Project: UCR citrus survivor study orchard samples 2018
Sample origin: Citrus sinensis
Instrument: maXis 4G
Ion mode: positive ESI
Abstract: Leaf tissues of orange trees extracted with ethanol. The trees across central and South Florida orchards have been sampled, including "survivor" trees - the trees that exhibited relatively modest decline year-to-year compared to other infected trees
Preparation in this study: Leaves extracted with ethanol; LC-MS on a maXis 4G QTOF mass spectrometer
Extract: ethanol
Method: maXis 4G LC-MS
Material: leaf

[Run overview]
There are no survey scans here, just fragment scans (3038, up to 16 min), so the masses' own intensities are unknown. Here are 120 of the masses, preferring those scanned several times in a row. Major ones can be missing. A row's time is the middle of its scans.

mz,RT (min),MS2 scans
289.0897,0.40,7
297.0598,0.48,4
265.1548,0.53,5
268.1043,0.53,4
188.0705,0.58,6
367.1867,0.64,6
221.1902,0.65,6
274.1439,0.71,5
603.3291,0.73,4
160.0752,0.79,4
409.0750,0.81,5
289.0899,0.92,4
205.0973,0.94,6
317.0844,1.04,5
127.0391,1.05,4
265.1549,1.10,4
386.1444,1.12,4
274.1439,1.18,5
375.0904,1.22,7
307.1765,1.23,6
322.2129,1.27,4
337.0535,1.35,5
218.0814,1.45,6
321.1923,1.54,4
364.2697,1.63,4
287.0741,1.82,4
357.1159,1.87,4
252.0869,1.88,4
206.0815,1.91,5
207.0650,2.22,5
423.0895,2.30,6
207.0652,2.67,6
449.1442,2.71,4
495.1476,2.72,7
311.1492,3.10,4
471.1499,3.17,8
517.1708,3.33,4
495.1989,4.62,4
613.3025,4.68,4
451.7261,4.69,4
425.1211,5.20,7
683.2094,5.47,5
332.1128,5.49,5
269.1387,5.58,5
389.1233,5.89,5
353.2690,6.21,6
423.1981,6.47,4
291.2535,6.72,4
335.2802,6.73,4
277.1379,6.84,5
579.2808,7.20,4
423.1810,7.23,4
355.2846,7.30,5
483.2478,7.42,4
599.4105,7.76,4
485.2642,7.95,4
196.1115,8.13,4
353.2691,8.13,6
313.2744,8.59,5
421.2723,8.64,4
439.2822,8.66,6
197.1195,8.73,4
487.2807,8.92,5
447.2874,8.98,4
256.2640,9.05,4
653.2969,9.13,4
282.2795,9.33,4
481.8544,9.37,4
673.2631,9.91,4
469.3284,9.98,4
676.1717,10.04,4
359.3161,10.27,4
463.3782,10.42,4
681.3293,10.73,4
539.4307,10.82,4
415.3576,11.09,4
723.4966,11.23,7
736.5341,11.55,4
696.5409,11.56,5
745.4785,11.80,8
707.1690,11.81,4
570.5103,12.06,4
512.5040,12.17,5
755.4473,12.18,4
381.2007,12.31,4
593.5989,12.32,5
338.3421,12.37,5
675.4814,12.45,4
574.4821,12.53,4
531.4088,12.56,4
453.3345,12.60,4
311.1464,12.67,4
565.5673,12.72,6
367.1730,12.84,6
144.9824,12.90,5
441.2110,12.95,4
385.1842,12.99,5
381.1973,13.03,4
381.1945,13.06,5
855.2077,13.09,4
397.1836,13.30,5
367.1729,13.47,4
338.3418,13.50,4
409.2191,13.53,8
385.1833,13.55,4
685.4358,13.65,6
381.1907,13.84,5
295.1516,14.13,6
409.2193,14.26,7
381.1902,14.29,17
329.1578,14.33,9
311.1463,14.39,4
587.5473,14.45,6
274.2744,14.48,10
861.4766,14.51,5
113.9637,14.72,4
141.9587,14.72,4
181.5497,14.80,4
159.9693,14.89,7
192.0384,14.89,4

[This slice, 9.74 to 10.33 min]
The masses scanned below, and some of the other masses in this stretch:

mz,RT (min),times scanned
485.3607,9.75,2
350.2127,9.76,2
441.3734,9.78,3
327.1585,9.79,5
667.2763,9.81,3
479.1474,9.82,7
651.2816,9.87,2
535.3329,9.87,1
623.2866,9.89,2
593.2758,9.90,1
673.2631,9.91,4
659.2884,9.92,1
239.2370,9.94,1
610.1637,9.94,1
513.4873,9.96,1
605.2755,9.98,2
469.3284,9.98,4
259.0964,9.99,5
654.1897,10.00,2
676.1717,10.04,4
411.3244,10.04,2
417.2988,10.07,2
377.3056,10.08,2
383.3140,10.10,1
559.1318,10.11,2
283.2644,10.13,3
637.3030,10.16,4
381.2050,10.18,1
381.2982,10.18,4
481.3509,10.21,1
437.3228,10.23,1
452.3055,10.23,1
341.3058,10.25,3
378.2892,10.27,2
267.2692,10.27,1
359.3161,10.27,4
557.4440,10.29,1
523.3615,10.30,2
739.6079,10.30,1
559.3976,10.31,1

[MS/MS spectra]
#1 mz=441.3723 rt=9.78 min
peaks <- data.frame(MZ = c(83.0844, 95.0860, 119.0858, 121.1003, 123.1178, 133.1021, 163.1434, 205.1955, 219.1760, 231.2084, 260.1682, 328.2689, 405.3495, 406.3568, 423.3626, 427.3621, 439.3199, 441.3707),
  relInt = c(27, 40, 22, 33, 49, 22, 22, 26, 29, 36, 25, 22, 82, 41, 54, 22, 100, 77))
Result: Ion formula probably C30H49O2+.

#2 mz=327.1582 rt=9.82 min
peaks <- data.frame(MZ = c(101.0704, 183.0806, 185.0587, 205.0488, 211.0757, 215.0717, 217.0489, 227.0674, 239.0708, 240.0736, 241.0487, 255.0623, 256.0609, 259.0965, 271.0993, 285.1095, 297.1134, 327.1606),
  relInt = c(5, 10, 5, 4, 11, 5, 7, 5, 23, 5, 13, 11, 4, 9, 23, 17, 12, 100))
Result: Ion formula C20H23O4+; adduct and structure open. This scan alone may not settle the call.

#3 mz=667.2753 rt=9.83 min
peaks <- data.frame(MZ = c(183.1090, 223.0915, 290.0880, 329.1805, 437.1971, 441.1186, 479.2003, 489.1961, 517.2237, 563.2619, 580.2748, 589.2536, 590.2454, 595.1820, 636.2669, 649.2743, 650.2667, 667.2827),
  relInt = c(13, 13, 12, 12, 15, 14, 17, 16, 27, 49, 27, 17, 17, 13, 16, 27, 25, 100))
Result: No annotation.

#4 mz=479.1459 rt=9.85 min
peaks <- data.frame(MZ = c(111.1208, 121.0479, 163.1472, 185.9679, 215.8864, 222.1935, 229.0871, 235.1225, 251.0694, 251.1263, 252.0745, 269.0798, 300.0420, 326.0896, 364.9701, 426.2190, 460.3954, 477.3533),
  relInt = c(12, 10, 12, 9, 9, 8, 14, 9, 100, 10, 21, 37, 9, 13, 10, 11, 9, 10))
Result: Ion formula C28H24NaO6+; adduct and structure open. This scan alone may not settle the call.
Annotated peaks: 251.0694 C16H11O3+ | 269.0798 C16H13O4+

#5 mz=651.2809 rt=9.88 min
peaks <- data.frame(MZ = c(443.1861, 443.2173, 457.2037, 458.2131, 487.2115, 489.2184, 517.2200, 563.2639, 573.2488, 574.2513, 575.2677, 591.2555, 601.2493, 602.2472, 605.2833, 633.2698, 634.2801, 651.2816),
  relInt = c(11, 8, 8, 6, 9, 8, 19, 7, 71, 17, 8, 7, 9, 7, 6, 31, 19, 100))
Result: Ion C37H39N4O7+, likely [M+H]+ of C37H38N4O7; structure open. Likely class: Tetrapyrroles and derivatives.
Annotated peaks: 443.2173 C24H31N2O6+ | 458.2131 C32H28NO2+ (loss of C5H11N3O5) | 489.2184 C32H29N2O3+ (loss of C5H10N2O4) | 563.2639 C34H35N4O4+ (loss of C3H4O3) | 573.2488 C35H33N4O4+ (loss of C2H6O3) | 633.2698 C37H37N4O6+ (loss of H2O) | 634.2801 C37H38N4O6+• | 651.2816 precursor
Chance of each structure for C37H38N4O7 [M+H]+: Petasiphyll A, C=Cc1c(C)c2cc3nc(c4c5[nH]c(cc6nc(cc1[nH]2)C(C=O)=C6CC)c(C)c5C(=O)C4(OC)C(=O)OC)C(CCC(=O)OC)C3C, p=0.07 | C=CC1=C(C)C2=NC1=CC1=NC(=CC3=NC4=C(C5=NC(=C2)C(C)C5CCC(=O)OCC)C(O)(C(=O)OC)OC(=O)C4=C3C)C(CC)=C1C (in silico), p=0.04 | C=Cc1c(C)c2cc3nc(c4c5[nH]c(cc6nc(cc1[nH]2)C(C)=C6CC)c(C)c5C(=O)C4(O)C(=O)OC)C(CC(O)C(=O)OCC)=C3C (in silico), p=0.03 | other, p=0.86

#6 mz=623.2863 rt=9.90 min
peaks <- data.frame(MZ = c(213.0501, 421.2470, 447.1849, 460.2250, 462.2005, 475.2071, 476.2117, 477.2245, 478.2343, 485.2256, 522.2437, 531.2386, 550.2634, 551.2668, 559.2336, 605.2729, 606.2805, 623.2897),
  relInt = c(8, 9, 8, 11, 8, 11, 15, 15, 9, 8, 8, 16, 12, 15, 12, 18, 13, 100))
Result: Ion formula probably C36H39N4O6+. Likely class: Tetrapyrroles and derivatives.
Annotated peaks: 213.0501 C8H9N2O5+ | 421.2470 C26H33N2O3+ | 447.1849 C33H23N2+ | 462.2005 C26H28N3O5+ (loss of C10H11NO) | 476.2117 C34H26N3+ | 477.2245 C27H31N3O5+• | 478.2343 C27H32N3O5+ (loss of C9H7NO) | 531.2386 C33H31N4O3+ (loss of C3H8O3) | 559.2336 C34H31N4O4+ | 605.2729 C36H37N4O5+ (loss of H2O) | 623.2897 precursor
Chance of each structure for C36H38N4O6 [M+H]+: COC(=O)CCC1=C(C)C2=NC1=CC1=NC(=CC3=NC(=Cc4[nH]c(c(=C(C)O)c4C)=C2)C(C(C)=O)=C3C)C(C)=C1CCC(=O)OC, p=0.13 | CCC1c2cc3[nH]c4c(c3C)C(=O)C(C(=O)OC)c4c3nc(cc4[nH]c(cc(n2)C1C)c(C(C)=O)c4C)C(C)C3=CCC(=O)OC, p=0.04 | other, p=0.83

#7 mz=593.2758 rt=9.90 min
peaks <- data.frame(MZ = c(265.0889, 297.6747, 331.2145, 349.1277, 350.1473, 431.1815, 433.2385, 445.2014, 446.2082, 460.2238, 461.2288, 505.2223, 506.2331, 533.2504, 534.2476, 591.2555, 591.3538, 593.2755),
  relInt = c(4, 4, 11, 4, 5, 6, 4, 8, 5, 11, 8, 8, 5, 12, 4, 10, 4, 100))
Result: Ion formula probably C35H37N4O5+.

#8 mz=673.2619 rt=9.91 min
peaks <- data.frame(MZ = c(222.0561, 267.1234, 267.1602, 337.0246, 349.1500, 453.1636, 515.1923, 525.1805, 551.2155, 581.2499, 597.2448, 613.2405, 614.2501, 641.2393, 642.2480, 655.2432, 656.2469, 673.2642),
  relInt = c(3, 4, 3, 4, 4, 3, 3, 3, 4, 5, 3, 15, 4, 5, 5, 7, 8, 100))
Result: Elutes with scan 5, and the two masses fit one molecule, C37H38N4O7, as [M+H]+ there and [M+Na]+ here. From this scan alone: Ion formula probably C36H42NaO11+. This scan alone may not settle the call.

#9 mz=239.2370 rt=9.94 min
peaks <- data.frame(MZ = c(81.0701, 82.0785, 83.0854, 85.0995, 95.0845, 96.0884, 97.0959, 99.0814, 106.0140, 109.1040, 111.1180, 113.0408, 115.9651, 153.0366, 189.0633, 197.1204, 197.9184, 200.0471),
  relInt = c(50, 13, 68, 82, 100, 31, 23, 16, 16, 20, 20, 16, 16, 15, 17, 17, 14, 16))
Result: Ion C16H31O+, likely [M+H]+ of C16H30O; structure open. Some main peaks are unassigned, so the spectrum may be mixed.

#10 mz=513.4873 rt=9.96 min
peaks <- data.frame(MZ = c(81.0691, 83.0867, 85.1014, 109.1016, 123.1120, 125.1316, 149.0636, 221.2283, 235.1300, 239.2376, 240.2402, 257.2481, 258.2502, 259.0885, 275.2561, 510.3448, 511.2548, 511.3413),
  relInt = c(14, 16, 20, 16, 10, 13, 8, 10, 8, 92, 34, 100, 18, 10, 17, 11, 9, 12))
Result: Ion formula C32H65O4+; adduct and structure open. This scan alone may not settle the call.
Annotated peaks: 81.0691 C6H9+ | 85.1014 C6H13+ | 109.1016 C8H13+ | 125.1316 C9H17+ | 239.2376 C16H31O+ | 257.2481 C16H33O2+

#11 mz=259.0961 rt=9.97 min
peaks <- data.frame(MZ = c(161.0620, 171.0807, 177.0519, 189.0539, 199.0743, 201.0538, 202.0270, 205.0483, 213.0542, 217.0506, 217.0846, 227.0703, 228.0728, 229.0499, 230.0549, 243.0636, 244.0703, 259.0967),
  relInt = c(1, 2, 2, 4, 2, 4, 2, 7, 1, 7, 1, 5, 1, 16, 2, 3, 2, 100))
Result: Tentatively Xanthoxyletin, COc1c2c(cc3oc(=O)ccc13)OC(C)(C)C=C2 or a related isomer (C15H14O4, [M+H]+). This scan alone may not settle the call.
Annotated peaks: 171.0807 C12H11O+ (loss of C3H4O3) | 189.0539 C11H9O3+ (loss of C4H6O) | 199.0743 C13H11O2+ (loss of C2H4O2) | 201.0538 C12H9O3+ (loss of C3H6O) | 213.0542 C13H9O3+ (loss of C2H6O) | 227.0703 C14H11O3+ (loss of CH4O) | 229.0499 C13H9O4+ (loss of C2H6) | 259.0967 precursor
Chance of each structure for C15H14O4 [M+H]+: Xanthoxyletin, COc1c2c(cc3oc(=O)ccc13)OC(C)(C)C=C2, p=0.21 | 4-methoxy-8,8-dimethylpyrano[2,3-f]chromen-2-one, COc1cc(=O)oc2c3c(ccc12)OC(C)(C)C=C3, p=0.12 | 5-Methoxyseselin, COc1cc2c(c3oc(=O)ccc13)C=CC(C)(C)O2, p=0.08 | Alloxanthoxyletin, COc1cc2oc(=O)ccc2c2c1C=CC(C)(C)O2, p=0.08 | 5-methoxy-2,2-dimethylpyrano[3,2-h]chromen-9-one, COc1cc2ccc(=O)oc2c2c1C=CC(C)(C)O2, p=0.06 | other, p=0.45

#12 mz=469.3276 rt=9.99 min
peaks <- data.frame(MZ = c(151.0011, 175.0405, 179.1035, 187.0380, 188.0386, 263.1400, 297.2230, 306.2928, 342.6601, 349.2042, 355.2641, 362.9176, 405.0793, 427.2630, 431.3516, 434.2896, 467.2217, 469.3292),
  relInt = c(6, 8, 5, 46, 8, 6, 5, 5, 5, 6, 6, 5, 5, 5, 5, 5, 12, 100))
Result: Ion formula probably C28H46NaO4+. This scan alone may not settle the call.

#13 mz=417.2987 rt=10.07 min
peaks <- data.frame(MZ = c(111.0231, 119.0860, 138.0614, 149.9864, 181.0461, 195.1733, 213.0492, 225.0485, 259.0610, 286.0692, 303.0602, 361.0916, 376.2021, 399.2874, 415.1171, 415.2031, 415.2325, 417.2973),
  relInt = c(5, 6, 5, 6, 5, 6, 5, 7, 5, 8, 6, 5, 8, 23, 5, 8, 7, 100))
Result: Ion formula probably C24H42NaO4+. This scan alone may not settle the call.

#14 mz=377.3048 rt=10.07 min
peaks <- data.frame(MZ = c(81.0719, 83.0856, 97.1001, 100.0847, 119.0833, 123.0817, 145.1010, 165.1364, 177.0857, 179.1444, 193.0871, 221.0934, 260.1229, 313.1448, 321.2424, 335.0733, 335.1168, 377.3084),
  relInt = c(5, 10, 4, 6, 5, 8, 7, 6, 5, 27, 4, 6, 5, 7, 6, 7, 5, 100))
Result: Precursor loses C4H8 to 321.2424. Small ions: 145.1010 C11H13+, 83.0856 C6H11+.

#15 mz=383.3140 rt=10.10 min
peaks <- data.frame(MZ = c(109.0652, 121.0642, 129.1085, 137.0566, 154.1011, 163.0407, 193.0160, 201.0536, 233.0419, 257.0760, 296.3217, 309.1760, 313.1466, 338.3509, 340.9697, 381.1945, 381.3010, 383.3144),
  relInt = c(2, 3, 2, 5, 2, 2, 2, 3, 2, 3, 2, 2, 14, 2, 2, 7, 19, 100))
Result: Small ions: 109.0652 C7H9O+.

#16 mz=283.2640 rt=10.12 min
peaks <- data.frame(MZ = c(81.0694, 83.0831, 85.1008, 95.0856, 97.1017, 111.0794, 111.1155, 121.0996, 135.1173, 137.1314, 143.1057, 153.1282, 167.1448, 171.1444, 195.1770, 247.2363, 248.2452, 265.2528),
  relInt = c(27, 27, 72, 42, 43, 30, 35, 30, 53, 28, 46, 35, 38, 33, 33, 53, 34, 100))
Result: Ion formula C18H35O2+; adduct and structure open.

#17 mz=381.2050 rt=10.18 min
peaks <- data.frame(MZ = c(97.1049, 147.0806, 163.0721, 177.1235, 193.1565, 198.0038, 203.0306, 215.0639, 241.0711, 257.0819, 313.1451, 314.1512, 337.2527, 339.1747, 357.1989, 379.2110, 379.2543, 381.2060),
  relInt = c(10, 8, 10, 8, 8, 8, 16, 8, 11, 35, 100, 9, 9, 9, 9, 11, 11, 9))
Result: Ion formula probably C24H29O4+. This scan alone may not settle the call.

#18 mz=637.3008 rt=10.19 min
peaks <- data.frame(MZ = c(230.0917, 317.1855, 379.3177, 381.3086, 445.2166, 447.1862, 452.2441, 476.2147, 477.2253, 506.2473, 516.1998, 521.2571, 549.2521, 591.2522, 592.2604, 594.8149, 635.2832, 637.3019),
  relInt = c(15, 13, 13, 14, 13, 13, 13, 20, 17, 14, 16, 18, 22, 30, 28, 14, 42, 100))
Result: Ion formula probably C37H41N4O6+. This scan alone may not settle the call.

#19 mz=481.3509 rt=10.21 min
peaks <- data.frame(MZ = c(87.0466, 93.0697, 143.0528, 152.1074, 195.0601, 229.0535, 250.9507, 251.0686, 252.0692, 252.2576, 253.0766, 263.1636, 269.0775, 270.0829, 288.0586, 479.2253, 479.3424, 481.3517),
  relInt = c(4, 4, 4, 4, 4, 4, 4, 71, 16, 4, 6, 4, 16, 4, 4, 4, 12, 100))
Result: Small ions: 152.1074 C9H14NO+, 93.0697 C7H9+.

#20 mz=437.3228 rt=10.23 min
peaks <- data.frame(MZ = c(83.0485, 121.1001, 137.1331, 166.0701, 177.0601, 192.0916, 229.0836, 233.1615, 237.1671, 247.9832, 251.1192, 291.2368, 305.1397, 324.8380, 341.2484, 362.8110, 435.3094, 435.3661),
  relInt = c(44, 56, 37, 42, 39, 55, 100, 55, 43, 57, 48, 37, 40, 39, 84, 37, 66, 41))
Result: Unknown.

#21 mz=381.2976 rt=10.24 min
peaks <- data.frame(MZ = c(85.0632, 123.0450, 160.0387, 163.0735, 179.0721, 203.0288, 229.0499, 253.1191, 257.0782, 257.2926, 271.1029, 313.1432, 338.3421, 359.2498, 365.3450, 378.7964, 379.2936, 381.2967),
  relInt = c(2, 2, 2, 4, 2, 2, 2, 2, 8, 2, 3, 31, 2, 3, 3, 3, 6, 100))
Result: Ion formula C21H42NaO4+; adduct and structure open. This ion alone may not settle the call.

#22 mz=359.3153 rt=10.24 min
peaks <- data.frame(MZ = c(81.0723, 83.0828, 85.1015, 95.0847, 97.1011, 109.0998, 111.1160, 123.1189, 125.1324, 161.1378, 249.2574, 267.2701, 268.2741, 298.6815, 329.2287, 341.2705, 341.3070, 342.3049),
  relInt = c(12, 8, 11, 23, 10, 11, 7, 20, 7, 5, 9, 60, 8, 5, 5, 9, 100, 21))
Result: Ion formula C21H43O4+; adduct and structure open. This scan alone may not settle the call.

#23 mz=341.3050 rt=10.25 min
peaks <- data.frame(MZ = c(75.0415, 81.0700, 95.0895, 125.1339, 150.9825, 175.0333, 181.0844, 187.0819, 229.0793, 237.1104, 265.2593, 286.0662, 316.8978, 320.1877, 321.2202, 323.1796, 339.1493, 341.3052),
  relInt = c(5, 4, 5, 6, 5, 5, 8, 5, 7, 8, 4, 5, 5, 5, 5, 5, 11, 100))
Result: Ion formula C21H41O3+; adduct and structure open. This scan alone may not settle the call.

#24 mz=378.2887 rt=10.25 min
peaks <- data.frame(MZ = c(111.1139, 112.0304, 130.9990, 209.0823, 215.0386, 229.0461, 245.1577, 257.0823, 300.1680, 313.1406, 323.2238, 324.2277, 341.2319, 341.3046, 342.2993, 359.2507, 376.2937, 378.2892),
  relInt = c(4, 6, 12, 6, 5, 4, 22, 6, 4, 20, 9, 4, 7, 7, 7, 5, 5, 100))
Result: No annotation.

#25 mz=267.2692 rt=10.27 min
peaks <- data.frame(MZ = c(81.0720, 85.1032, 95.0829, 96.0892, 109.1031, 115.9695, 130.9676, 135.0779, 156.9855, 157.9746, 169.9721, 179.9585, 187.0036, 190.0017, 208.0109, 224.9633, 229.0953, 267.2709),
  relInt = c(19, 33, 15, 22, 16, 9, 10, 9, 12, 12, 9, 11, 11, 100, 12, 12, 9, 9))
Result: Ion formula probably C18H35O+. Possibly formed in the source. Some main peaks are unassigned, so the spectrum may be mixed.

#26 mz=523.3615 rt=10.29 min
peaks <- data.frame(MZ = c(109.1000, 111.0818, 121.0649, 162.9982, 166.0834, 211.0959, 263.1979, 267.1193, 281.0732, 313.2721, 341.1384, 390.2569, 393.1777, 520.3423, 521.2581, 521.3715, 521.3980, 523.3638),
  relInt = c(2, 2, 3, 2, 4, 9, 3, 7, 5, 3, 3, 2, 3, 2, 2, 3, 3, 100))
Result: Small ions: 121.0649 C8H9O+.

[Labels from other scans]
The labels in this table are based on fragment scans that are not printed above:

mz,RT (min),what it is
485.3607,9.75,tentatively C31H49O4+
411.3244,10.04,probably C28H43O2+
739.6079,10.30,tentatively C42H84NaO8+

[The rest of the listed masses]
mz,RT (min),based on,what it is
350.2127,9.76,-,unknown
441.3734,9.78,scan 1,tentatively C30H49O2+
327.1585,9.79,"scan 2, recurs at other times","probably C20H23O4+ (perhaps background, or a peak's tail)"
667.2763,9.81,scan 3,unknown
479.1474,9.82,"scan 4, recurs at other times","probably C28H24NaO6+ (perhaps background, or a peak's tail)"
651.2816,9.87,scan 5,probably C37H38N4O7 [M+H]+
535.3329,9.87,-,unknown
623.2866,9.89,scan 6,tentatively C36H39N4O6+
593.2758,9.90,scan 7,tentatively C35H37N4O5+
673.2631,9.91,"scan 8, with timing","tentatively C36H42NaO11+, though it may just be [M+Na]+ of the molecule that gives 651.2816 (C37H38N4O7)"
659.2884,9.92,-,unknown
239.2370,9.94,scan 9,probably C16H30O [M+H]+ (the spectrum may be mixed)
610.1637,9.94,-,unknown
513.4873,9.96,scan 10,probably C32H65O4+
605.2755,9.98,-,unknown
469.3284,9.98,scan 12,tentatively C28H46NaO4+
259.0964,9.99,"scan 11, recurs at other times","tentatively Xanthoxyletin or an isomer, C15H14O4 [M+H]+ (perhaps background, or a peak's tail)"
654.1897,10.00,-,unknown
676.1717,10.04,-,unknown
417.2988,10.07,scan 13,tentatively C24H42NaO4+
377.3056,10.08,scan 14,unknown
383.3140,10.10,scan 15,unknown
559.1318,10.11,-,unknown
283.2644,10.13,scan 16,probably C18H35O2+
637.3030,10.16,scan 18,tentatively C37H41N4O6+
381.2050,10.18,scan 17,tentatively C24H29O4+
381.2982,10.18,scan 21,probably C21H42NaO4+
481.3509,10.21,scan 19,unknown
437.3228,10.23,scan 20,unknown
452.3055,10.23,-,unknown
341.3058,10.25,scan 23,probably C21H41O3+
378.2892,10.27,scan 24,unknown
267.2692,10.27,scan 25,tentatively C18H35O+ (the spectrum may be mixed)
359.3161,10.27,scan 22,probably C21H43O4+
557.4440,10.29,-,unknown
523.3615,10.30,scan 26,unknown
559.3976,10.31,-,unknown